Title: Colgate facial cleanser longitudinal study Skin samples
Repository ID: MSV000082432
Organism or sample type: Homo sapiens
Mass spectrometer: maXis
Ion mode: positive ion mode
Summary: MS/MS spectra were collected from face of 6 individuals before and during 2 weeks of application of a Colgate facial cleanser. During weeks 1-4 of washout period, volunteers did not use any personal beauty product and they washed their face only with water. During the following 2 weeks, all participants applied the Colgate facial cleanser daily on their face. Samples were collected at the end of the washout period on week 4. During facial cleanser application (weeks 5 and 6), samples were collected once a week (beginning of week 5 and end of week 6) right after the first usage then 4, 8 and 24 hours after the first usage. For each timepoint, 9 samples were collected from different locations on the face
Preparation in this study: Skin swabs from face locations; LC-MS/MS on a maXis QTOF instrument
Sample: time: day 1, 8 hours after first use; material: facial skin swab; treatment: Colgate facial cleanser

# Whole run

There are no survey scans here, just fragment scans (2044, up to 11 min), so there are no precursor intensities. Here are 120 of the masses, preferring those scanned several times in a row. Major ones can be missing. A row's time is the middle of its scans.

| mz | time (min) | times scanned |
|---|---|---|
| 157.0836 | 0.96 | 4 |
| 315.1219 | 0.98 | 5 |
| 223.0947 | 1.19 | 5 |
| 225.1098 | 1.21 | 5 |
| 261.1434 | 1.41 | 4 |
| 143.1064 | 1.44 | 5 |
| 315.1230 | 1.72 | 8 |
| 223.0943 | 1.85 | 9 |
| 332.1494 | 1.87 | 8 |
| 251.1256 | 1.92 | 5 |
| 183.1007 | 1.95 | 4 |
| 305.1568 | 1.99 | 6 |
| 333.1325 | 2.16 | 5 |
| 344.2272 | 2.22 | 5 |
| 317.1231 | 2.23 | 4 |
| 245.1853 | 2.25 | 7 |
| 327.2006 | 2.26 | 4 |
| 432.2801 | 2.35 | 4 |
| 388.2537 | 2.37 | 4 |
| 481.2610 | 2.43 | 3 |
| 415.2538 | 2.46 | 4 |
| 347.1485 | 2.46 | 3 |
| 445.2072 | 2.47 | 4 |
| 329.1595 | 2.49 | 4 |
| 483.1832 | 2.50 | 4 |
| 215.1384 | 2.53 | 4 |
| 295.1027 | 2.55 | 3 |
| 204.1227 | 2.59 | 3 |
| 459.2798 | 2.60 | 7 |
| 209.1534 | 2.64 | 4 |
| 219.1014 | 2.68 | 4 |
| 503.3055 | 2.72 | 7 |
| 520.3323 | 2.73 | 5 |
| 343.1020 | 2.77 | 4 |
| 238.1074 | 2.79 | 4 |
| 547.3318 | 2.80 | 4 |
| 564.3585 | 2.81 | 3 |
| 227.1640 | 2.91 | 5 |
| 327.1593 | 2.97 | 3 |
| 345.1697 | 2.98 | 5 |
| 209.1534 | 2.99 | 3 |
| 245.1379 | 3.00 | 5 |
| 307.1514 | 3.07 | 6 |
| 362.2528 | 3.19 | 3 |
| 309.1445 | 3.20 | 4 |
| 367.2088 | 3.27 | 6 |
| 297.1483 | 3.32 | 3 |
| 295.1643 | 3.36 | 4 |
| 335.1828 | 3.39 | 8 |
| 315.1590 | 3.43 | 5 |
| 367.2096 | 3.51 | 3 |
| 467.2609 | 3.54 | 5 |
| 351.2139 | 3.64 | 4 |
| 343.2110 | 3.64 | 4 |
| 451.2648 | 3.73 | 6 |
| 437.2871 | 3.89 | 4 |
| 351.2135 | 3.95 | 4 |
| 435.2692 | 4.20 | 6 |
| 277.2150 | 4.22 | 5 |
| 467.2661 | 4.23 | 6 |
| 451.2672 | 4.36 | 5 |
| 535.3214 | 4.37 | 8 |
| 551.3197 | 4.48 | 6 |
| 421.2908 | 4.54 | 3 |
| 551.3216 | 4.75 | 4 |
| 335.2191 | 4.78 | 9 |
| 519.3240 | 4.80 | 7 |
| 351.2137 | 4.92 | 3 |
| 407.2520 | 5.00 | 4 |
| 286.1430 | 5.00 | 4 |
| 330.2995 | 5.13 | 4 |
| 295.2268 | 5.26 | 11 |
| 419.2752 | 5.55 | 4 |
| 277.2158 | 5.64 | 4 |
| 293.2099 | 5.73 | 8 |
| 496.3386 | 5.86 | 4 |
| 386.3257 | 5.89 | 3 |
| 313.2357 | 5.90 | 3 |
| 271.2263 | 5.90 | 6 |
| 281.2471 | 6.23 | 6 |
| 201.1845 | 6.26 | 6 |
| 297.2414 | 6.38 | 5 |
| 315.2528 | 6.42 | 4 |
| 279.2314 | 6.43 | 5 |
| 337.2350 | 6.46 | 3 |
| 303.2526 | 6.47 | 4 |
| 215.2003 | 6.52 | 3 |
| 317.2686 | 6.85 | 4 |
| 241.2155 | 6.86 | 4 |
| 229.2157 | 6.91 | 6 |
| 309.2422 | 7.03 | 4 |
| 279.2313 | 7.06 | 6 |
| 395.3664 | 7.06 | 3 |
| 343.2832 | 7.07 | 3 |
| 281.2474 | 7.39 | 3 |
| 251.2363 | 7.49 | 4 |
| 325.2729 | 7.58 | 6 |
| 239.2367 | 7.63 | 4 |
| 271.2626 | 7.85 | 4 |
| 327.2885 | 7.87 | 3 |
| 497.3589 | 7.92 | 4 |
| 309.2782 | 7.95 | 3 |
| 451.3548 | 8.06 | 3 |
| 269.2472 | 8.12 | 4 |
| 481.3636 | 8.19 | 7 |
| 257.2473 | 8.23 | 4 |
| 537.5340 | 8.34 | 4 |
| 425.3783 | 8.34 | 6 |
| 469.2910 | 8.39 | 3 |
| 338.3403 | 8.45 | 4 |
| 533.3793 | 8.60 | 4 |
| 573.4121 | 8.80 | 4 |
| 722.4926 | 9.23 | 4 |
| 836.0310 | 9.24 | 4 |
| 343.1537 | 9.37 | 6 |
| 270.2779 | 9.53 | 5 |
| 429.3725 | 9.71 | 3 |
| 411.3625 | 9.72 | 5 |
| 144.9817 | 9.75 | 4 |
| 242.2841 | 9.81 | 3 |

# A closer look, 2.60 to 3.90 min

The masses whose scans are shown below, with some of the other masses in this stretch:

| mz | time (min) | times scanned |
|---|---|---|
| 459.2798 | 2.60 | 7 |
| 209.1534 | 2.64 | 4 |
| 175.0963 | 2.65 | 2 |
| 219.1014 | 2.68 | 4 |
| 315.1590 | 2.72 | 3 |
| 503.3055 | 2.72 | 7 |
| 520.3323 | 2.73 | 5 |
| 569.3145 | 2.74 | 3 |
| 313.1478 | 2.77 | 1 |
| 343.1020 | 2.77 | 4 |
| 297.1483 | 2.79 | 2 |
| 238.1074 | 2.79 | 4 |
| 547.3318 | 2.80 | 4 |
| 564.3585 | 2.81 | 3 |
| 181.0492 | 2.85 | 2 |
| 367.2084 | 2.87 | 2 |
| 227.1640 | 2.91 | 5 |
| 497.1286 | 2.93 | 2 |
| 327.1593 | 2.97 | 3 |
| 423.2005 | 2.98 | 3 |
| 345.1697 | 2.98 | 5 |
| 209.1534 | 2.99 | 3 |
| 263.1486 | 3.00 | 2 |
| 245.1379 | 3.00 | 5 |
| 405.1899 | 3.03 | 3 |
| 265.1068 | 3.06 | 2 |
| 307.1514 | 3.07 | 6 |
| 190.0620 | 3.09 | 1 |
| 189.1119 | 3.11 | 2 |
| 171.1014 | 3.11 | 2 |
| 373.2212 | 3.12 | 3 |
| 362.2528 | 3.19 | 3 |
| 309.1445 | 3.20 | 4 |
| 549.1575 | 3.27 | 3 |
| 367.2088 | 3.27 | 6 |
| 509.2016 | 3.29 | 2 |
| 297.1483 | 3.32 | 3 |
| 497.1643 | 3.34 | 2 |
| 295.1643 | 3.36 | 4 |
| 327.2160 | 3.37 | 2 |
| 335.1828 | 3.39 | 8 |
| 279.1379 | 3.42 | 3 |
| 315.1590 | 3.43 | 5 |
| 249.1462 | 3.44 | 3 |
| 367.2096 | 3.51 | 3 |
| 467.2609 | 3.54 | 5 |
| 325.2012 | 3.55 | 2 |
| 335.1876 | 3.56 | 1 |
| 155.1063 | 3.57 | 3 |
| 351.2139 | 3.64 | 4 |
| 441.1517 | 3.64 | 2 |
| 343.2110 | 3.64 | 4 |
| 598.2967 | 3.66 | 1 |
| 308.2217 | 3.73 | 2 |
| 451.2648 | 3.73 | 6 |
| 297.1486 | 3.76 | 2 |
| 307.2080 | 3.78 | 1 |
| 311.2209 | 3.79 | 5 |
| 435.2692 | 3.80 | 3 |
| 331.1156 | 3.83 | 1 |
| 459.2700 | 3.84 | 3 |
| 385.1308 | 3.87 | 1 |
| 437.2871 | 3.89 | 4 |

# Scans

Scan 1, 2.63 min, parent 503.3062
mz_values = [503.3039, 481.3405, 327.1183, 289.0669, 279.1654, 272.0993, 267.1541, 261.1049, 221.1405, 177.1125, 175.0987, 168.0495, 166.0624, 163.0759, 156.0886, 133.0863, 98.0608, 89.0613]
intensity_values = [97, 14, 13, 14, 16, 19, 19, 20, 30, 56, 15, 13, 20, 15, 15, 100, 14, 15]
Likely undecaethylene glycol, OCCOCCOCCOCCOCCOCCOCCOCCOCCOCCOCCO (C22H46O12, [M+H]+).

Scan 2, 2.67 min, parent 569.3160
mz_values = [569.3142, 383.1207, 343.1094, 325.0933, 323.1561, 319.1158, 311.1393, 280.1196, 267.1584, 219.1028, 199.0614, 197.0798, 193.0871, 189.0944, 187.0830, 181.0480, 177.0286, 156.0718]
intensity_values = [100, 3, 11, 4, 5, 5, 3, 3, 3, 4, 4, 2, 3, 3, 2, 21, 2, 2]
[M+Na]+ of C24H50O13; a weak lead is dodecaethylene glycol, OCCOCCOCCOCCOCCOCCOCCOCCOCCOCCOCCOCCO or something close to it. Another ion of the same compound would help confirm this.
Assigned peaks:
m/z 193.0871 C11H13O3+
m/z 197.0798 C10H13O4+
m/z 199.0614 C9H11O5+
m/z 219.1028 C13H15O3+
m/z 569.3142 C24H50NaO13+ precursor

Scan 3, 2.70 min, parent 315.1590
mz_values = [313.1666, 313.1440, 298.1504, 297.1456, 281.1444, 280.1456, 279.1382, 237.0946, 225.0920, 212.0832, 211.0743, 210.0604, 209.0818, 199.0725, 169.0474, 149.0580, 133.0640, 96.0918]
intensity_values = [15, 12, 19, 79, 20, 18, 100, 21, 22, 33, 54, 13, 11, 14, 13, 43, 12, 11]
C19H23O4+; most likely C19H22O4 as [M+H]+. No structure assigned.
Assigned peaks:
m/z 133.0640 C9H9O+
m/z 209.0818 C11H13O4+
m/z 211.0743 C14H11O2+
m/z 225.0920 C15H13O2+
m/z 279.1382 C19H19O2+
m/z 297.1456 C19H21O3+

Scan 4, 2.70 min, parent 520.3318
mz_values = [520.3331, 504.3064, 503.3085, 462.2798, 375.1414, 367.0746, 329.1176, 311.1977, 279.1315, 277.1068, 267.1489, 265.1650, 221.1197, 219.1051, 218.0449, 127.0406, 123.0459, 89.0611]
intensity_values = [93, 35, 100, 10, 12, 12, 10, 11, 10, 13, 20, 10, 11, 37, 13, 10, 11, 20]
Appears at about the same time as scan 1, and the two masses fit one molecule, C22H46O12, as [M+H]+ there and [M+NH4]+ here. The ion is then C22H50NO12+.
Assigned peaks:
m/z 265.1650 C12H25O6+
m/z 277.1068 C15H17O5+
m/z 503.3085 C22H47O12+
m/z 520.3331 C22H50NO12+ precursor

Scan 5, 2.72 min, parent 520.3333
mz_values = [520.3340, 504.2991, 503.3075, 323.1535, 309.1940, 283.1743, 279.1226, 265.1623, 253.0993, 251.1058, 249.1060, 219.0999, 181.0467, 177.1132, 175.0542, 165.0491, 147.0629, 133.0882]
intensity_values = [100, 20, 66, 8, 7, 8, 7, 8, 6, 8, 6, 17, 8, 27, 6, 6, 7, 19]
Elutes with scan 1, and the two masses fit one molecule, C22H46O12, as [M+H]+ there and [M+NH4]+ here. That would make the ion C22H50NO12+.
Assigned peaks:
m/z 177.1132 C8H17O4+
m/z 219.0999 C13H15O3+
m/z 251.1058 C17H15O2+
m/z 265.1623 C12H25O6+
m/z 279.1226 C15H19O5+
m/z 283.1743 C12H27O7+
m/z 503.3075 C22H47O12+
m/z 504.2991 C21H46NO12+
m/z 520.3340 C22H50NO12+ precursor

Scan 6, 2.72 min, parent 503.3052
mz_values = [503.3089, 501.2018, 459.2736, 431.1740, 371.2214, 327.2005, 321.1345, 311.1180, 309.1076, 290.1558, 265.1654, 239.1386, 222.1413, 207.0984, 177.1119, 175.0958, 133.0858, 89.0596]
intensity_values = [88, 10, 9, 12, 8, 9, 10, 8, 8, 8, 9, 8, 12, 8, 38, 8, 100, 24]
Likely undecaethylene glycol, OCCOCCOCCOCCOCCOCCOCCOCCOCCOCCOCCO (C22H46O12, [M+H]+). Likely class: Organooxygen compounds.
Assigned peaks:
m/z 89.0596 C4H9O2+ (piece *CCOCCO)
m/z 133.0858 C6H13O3+ (piece *CCOCCOCCO)
m/z 175.0958 C8H15O4+
m/z 177.1119 C8H17O4+ (piece *CCOCCOCCOCCO)
m/z 265.1654 C12H25O6+ (piece *CCOCCOCCOCCOCCOCCO)
m/z 327.2005 C14H31O8+ (piece *OCCOCCOCCOCCOCCOCCOCCO)
m/z 503.3089 C22H47O12+ precursor
Ranked candidates for C22H46O12 [M+H]+:
undecaethylene glycol, OCCOCCOCCOCCOCCOCCOCCOCCOCCOCCOCCO, p=0.83
something else, p=0.17

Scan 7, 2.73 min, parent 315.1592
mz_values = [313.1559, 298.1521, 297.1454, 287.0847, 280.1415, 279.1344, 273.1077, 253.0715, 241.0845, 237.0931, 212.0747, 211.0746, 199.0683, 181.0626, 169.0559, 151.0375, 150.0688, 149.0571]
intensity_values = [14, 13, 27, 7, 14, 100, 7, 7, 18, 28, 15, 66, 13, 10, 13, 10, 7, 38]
C19H23O4+; most likely C19H22O4 as [M+H]+. No structure assigned.

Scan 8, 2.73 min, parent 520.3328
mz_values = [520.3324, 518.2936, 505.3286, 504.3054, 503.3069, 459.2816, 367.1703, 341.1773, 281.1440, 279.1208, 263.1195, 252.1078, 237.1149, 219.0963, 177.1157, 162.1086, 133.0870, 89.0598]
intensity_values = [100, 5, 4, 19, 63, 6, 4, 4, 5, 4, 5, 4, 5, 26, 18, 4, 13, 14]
Comes out with scan 1, and the two masses fit one molecule, C22H46O12, as [M+H]+ there and [M+NH4]+ here. So this ion is probably C22H50NO12+.
Assigned peaks:
m/z 89.0598 C4H9O2+
m/z 133.0870 C6H13O3+
m/z 252.1078 C9H18NO7+
m/z 279.1208 C15H19O5+
m/z 459.2816 C20H43O11+
m/z 503.3069 C22H47O12+
m/z 520.3324 C22H50NO12+ precursor

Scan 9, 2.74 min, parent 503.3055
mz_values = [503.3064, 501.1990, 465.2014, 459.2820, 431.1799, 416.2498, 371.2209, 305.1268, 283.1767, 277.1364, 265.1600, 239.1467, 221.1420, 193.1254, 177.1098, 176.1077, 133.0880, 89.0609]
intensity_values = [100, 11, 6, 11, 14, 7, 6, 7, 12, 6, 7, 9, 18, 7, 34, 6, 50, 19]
Ion formula C22H47O12+; adduct and structure open.

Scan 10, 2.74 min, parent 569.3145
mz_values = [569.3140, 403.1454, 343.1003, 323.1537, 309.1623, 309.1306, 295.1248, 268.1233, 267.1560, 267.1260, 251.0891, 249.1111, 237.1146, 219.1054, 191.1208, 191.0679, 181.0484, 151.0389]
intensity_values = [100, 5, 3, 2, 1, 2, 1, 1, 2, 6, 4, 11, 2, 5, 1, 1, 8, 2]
Tentatively dodecaethylene glycol, OCCOCCOCCOCCOCCOCCOCCOCCOCCOCCOCCOCCO (C24H50O13, [M+Na]+). Another ion of the same compound would help confirm this.
Assigned peaks:
m/z 151.0389 C8H7O3+
m/z 181.0484 C9H9O4+
m/z 569.3140 C24H50NaO13+ precursor

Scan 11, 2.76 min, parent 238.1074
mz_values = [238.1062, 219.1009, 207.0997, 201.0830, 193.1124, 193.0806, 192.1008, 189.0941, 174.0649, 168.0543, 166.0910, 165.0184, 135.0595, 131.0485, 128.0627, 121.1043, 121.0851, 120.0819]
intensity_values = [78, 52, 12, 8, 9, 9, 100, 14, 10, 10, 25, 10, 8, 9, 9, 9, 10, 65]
Tentatively N-lactoyl-phenylalanine, CC(O)C(=O)NC(Cc1ccccc1)C(=O)O (C12H15NO4, [M+H]+). Likely class: Carboxylic acids and derivatives. This scan alone may not settle the call.
Assigned peaks:
m/z 120.0819 C8H10N+
m/z 131.0485 C9H7O+
m/z 165.0184 C8H5O4+
m/z 192.1008 C11H14NO2+
m/z 238.1062 C12H16NO4+ precursor
Ranked candidates for C12H15NO4 [M+H]+:
N-lactoyl-phenylalanine, CC(O)C(=O)NC(Cc1ccccc1)C(=O)O, p=0.58
something else, p=0.42

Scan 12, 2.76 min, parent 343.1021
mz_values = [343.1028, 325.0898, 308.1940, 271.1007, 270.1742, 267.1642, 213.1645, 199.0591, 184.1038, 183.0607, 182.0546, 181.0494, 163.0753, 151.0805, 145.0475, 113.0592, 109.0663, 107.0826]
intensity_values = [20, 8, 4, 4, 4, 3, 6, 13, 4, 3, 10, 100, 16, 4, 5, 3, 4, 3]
C15H19O9+; most likely C15H18O9 as [M+H]+. No structure assigned.
Assigned peaks:
m/z 163.0753 C10H11O2+
m/z 181.0494 C9H9O4+
m/z 199.0591 C9H11O5+
m/z 325.0898 C15H17O8+
m/z 343.1028 C15H19O9+ precursor

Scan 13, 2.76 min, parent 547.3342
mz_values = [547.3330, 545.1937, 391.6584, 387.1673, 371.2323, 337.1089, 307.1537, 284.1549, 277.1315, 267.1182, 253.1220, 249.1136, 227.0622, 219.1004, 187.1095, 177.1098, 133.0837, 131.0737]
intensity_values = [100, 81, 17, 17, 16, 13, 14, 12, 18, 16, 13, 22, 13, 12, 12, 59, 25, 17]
Comes out with scan 2, and the two masses fit one molecule, C24H50O13, as [M+Na]+ there and [M+H]+ here. The ion is then C24H51O13+.

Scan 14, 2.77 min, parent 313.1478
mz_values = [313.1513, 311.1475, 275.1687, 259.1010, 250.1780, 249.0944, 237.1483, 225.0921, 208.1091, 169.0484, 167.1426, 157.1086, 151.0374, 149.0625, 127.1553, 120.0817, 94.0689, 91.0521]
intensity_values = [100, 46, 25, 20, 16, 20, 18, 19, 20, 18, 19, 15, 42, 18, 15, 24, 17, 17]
Low-mass fragments fit 120.0817 C8H10N+. Often a marker: 120.0817 (phenylalanine immonium); isomers are possible.

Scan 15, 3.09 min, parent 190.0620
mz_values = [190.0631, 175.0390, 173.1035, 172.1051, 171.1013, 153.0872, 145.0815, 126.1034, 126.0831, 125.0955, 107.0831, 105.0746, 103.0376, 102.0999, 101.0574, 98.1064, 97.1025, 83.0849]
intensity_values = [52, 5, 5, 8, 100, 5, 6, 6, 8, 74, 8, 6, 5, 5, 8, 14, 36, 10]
Low-mass fragments fit 83.0849 C6H11+.

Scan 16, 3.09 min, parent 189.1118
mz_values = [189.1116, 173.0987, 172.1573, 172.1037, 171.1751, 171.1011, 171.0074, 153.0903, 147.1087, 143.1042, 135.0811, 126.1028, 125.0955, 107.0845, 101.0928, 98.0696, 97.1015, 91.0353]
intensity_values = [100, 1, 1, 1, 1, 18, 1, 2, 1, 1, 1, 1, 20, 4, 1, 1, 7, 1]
Putatively Azelaic acid (C9H16O4, [M+H]+): C(CCCCC(=O)O)CCC(=O)O.
Assigned peaks:
m/z 97.1015 C7H13+
m/z 107.0845 C8H11+
m/z 125.0955 C8H13O+
m/z 135.0811 C9H11O+
m/z 153.0903 C9H13O2+
m/z 171.1011 C9H15O3+
m/z 189.1116 C9H17O4+ precursor

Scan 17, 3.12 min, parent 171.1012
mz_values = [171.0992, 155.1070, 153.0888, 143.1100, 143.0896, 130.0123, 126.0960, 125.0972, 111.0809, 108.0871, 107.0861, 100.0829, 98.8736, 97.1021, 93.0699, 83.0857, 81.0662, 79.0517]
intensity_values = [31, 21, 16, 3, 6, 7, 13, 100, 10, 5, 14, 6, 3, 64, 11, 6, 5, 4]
Elutes with scan 16, and the two masses fit one molecule, C9H16O4, as [M+H]+ there and [M+H-H2O]+ here. The ion is then C9H15O3+.
Assigned peaks:
m/z 83.0857 C6H11+
m/z 93.0699 C7H9+
m/z 97.1021 C7H13+
m/z 107.0861 C8H11+
m/z 111.0809 C7H11O+
m/z 125.0972 C8H13O+
m/z 171.0992 C9H15O3+ precursor

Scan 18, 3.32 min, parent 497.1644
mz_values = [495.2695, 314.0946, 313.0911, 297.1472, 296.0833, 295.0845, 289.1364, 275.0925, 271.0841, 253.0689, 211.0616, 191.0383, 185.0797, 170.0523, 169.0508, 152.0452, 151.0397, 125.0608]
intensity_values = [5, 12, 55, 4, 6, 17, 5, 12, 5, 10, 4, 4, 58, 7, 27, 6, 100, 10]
C23H29O12+; most likely C23H28O12 as [M+H]+. No structure assigned.
Assigned peaks:
m/z 125.0608 C7H9O2+
m/z 151.0397 C8H7O3+
m/z 185.0797 C9H13O4+
m/z 253.0689 C12H13O6+
m/z 275.0925 C15H15O5+
m/z 297.1472 C19H21O3+
m/z 313.0911 C14H17O8+
Ranked candidates for C23H28O12 [M+H]+:
COc1cc(C(=O)OCC2OC(Oc3cc(OC)c(OC)c(OC)c3)C(O)C(O)C2O)ccc1O, p=0.44
something else, p=0.56

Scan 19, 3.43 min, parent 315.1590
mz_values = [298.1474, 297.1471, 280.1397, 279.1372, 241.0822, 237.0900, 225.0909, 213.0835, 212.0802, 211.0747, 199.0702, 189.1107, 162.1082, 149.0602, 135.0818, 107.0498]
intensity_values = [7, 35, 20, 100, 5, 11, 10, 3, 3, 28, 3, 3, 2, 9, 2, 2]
Ion formula C19H23O4+; adduct and structure open.
Assigned peaks:
m/z 149.0602 C9H9O2+
m/z 211.0747 C14H11O2+
m/z 225.0909 C15H13O2+
m/z 237.0900 C16H13O2+
m/z 279.1372 C19H19O2+
m/z 297.1471 C19H21O3+

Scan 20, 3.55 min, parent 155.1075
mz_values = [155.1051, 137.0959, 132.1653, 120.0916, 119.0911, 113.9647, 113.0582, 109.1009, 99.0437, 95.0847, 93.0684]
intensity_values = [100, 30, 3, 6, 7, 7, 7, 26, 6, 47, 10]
C9H15O2+; most likely C9H14O2 as [M+H]+. No structure assigned. Likely class: Lactones.
Assigned peaks:
m/z 95.0847 C7H11+
m/z 99.0437 C5H7O2+
m/z 109.1009 C8H13+
m/z 113.0582 C6H9O2+
m/z 137.0959 C9H13O+
m/z 155.1051 C9H15O2+ precursor
Ranked candidates for C9H14O2 [M+H]+:
Octahydrocoumarin, trans-(-)-, O=C1CCC2CCCCC2O1, p=0.33
5-pent-1-enyloxolan-2-one, CCCC=CC1CCC(=O)O1, p=0.18
5-(3-methylbut-1-enyl)oxolan-2-one, CC(C)C=CC1CCC(=O)O1, p=0.05
5-(2,2-dimethylcyclopropyl)oxolan-2-one, CC1(C)CC1C1CCC(=O)O1, p=0.03
something else, p=0.41

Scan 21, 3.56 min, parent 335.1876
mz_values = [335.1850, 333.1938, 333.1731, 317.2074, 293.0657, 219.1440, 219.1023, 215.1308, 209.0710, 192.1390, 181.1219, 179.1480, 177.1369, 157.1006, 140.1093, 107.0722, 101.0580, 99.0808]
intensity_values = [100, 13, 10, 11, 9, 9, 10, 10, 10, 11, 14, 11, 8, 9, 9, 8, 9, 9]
Best ion formula, uncertain: C19H27O5+. This scan alone may not settle the call.

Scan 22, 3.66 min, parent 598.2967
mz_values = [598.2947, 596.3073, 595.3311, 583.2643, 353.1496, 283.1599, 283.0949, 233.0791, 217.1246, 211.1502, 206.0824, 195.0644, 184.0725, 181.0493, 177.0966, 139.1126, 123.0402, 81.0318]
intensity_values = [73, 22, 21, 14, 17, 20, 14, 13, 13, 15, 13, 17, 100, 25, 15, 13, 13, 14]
Low-mass fragments fit 139.1126 C9H15O+.

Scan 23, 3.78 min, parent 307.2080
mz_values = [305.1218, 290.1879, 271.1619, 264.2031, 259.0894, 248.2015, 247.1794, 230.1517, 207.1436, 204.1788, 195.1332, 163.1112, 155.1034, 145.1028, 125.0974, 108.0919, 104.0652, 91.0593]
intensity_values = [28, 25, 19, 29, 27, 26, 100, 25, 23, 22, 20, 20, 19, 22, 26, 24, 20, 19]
Precursor loses HNCO to 264.2031.

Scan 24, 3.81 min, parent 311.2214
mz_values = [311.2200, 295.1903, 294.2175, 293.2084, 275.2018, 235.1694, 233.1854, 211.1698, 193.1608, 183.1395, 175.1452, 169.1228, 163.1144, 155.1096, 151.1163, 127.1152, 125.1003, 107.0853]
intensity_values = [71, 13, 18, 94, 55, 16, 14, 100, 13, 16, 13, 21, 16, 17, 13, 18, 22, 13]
Ion formula C18H31O4+; adduct and structure open.
Assigned peaks:
m/z 107.0853 C8H11+
m/z 169.1228 C10H17O2+
m/z 211.1698 C13H23O2+
m/z 235.1694 C15H23O2+
m/z 275.2018 C18H27O2+
m/z 293.2084 C18H29O3+
m/z 295.1903 C17H27O4+
m/z 311.2200 C18H31O4+ precursor

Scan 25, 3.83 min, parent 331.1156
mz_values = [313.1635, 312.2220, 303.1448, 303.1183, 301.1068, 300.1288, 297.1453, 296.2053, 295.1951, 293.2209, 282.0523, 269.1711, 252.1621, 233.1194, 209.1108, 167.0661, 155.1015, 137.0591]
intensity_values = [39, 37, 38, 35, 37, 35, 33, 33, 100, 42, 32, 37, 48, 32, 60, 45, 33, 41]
Best ion formula, uncertain: C18H19O6+. This spectrum alone may not be enough to confirm it. Some main peaks are unassigned, so the spectrum may be mixed.

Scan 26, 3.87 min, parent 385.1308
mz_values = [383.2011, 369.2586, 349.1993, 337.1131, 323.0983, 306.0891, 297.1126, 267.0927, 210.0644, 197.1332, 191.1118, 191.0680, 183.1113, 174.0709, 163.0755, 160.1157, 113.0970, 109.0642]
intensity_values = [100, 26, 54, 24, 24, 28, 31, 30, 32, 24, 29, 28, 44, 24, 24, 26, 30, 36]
Low-mass fragments fit 113.0970 C7H13O+.

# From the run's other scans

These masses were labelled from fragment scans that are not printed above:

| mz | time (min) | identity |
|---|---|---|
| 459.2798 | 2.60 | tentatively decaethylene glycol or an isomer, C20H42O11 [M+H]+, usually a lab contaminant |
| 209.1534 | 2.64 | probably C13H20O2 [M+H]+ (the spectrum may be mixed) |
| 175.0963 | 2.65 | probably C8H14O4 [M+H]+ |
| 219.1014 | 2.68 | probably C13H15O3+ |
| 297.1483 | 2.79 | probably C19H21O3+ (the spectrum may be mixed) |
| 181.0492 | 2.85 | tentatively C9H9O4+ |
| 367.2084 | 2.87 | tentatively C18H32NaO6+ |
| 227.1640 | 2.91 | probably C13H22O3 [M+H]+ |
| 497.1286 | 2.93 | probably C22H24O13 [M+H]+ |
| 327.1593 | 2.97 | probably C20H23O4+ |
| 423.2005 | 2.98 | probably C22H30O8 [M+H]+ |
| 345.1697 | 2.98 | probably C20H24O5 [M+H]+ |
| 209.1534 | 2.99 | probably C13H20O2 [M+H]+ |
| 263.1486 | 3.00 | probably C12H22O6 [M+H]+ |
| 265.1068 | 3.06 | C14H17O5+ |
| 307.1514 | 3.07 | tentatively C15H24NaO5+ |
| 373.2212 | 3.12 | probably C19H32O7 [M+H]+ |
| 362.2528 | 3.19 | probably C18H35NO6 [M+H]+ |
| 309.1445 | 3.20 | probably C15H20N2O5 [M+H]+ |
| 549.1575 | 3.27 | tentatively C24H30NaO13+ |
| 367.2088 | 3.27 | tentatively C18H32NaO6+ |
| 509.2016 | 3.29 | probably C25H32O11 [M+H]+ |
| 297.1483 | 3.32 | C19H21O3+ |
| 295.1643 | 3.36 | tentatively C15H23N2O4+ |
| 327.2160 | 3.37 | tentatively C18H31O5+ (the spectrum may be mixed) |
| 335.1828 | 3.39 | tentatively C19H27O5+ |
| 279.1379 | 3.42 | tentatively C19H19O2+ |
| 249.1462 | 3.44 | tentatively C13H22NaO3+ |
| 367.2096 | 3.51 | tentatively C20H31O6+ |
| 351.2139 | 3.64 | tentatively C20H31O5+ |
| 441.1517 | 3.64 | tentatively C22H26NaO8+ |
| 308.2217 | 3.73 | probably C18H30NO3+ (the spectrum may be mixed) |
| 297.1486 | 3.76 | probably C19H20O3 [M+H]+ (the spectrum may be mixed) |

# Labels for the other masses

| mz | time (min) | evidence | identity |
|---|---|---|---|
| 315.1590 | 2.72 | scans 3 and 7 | probably C19H22O4 [M+H]+ |
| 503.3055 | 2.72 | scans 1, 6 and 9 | likely undecaethylene glycol, C22H46O12 [M+H]+, usually a lab contaminant |
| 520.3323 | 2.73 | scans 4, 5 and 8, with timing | probably [M+NH4]+ of the molecule that gives 503.3055 (likely undecaethylene glycol), usually a lab contaminant |
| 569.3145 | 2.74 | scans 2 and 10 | tentatively dodecaethylene glycol or an isomer, C24H50O13 [M+Na]+, usually a lab contaminant |
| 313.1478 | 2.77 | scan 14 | not assigned |
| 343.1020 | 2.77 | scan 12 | probably C15H18O9 [M+H]+ |
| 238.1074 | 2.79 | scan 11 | tentatively N-lactoyl-phenylalanine, C12H15NO4 [M+H]+ |
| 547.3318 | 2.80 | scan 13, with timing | probably [M+H]+ of the molecule that gives 569.3145 (tentatively dodecaethylene glycol or an isomer), usually a lab contaminant |
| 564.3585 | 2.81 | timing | probably [M+NH4]+ of the molecule that gives 569.3145 (tentatively dodecaethylene glycol or an isomer), usually a lab contaminant |
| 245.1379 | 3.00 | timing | probably [M+H-H2O]+ of the molecule that gives 263.1486 (C12H22O6) |
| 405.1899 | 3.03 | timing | probably [M+H-H2O]+ of the molecule that gives 423.2005 (C22H30O8) |
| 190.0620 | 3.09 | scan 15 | not assigned |
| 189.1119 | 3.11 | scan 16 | putatively Azelaic acid, C9H16O4 [M+H]+ |
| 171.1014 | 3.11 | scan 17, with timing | probably [M+H-H2O]+ of the molecule that gives 189.1119 (putatively Azelaic acid) |
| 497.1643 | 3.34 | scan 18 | probably C23H28O12 [M+H]+ |
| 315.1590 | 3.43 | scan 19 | C19H23O4+ |
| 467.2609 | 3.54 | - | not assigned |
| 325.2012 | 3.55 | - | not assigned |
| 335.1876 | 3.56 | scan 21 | tentatively C19H27O5+ |
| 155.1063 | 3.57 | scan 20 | probably C9H14O2 [M+H]+ |
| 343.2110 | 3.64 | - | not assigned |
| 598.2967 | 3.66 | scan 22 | not assigned |
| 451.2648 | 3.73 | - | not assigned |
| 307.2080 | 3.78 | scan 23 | not assigned |
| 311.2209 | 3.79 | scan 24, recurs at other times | C18H31O4+ (perhaps background, or a peak's tail) |
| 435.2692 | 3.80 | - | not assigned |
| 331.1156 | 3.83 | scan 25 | tentatively C18H19O6+ (the spectrum may be mixed) |
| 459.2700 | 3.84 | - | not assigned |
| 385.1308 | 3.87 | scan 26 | not assigned |
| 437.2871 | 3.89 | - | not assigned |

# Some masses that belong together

- At 2.72 min, 2 masses probably come from one molecule, likely undecaethylene glycol (C22H46O12), usually a lab contaminant: 503.3055 [M+H]+ and 520.3323 [M+NH4]+.
- At 2.74 min, 3 masses probably come from one molecule, tentatively dodecaethylene glycol or an isomer (C24H50O13), usually a lab contaminant: 569.3145 [M+Na]+, 547.3318 [M+H]+ and 564.3585 [M+NH4]+.
- At 2.98 min, 2 masses probably come from one molecule, C22H30O8: 423.2005 [M+H]+ and 405.1899 [M+H-H2O]+.
- At 3.00 min, 2 masses probably come from one molecule, C12H22O6: 263.1486 [M+H]+ and 245.1379 [M+H-H2O]+.
- At 3.11 min, 2 masses probably come from one molecule, putatively Azelaic acid (C9H16O4): 189.1119 [M+H]+ and 171.1014 [M+H-H2O]+.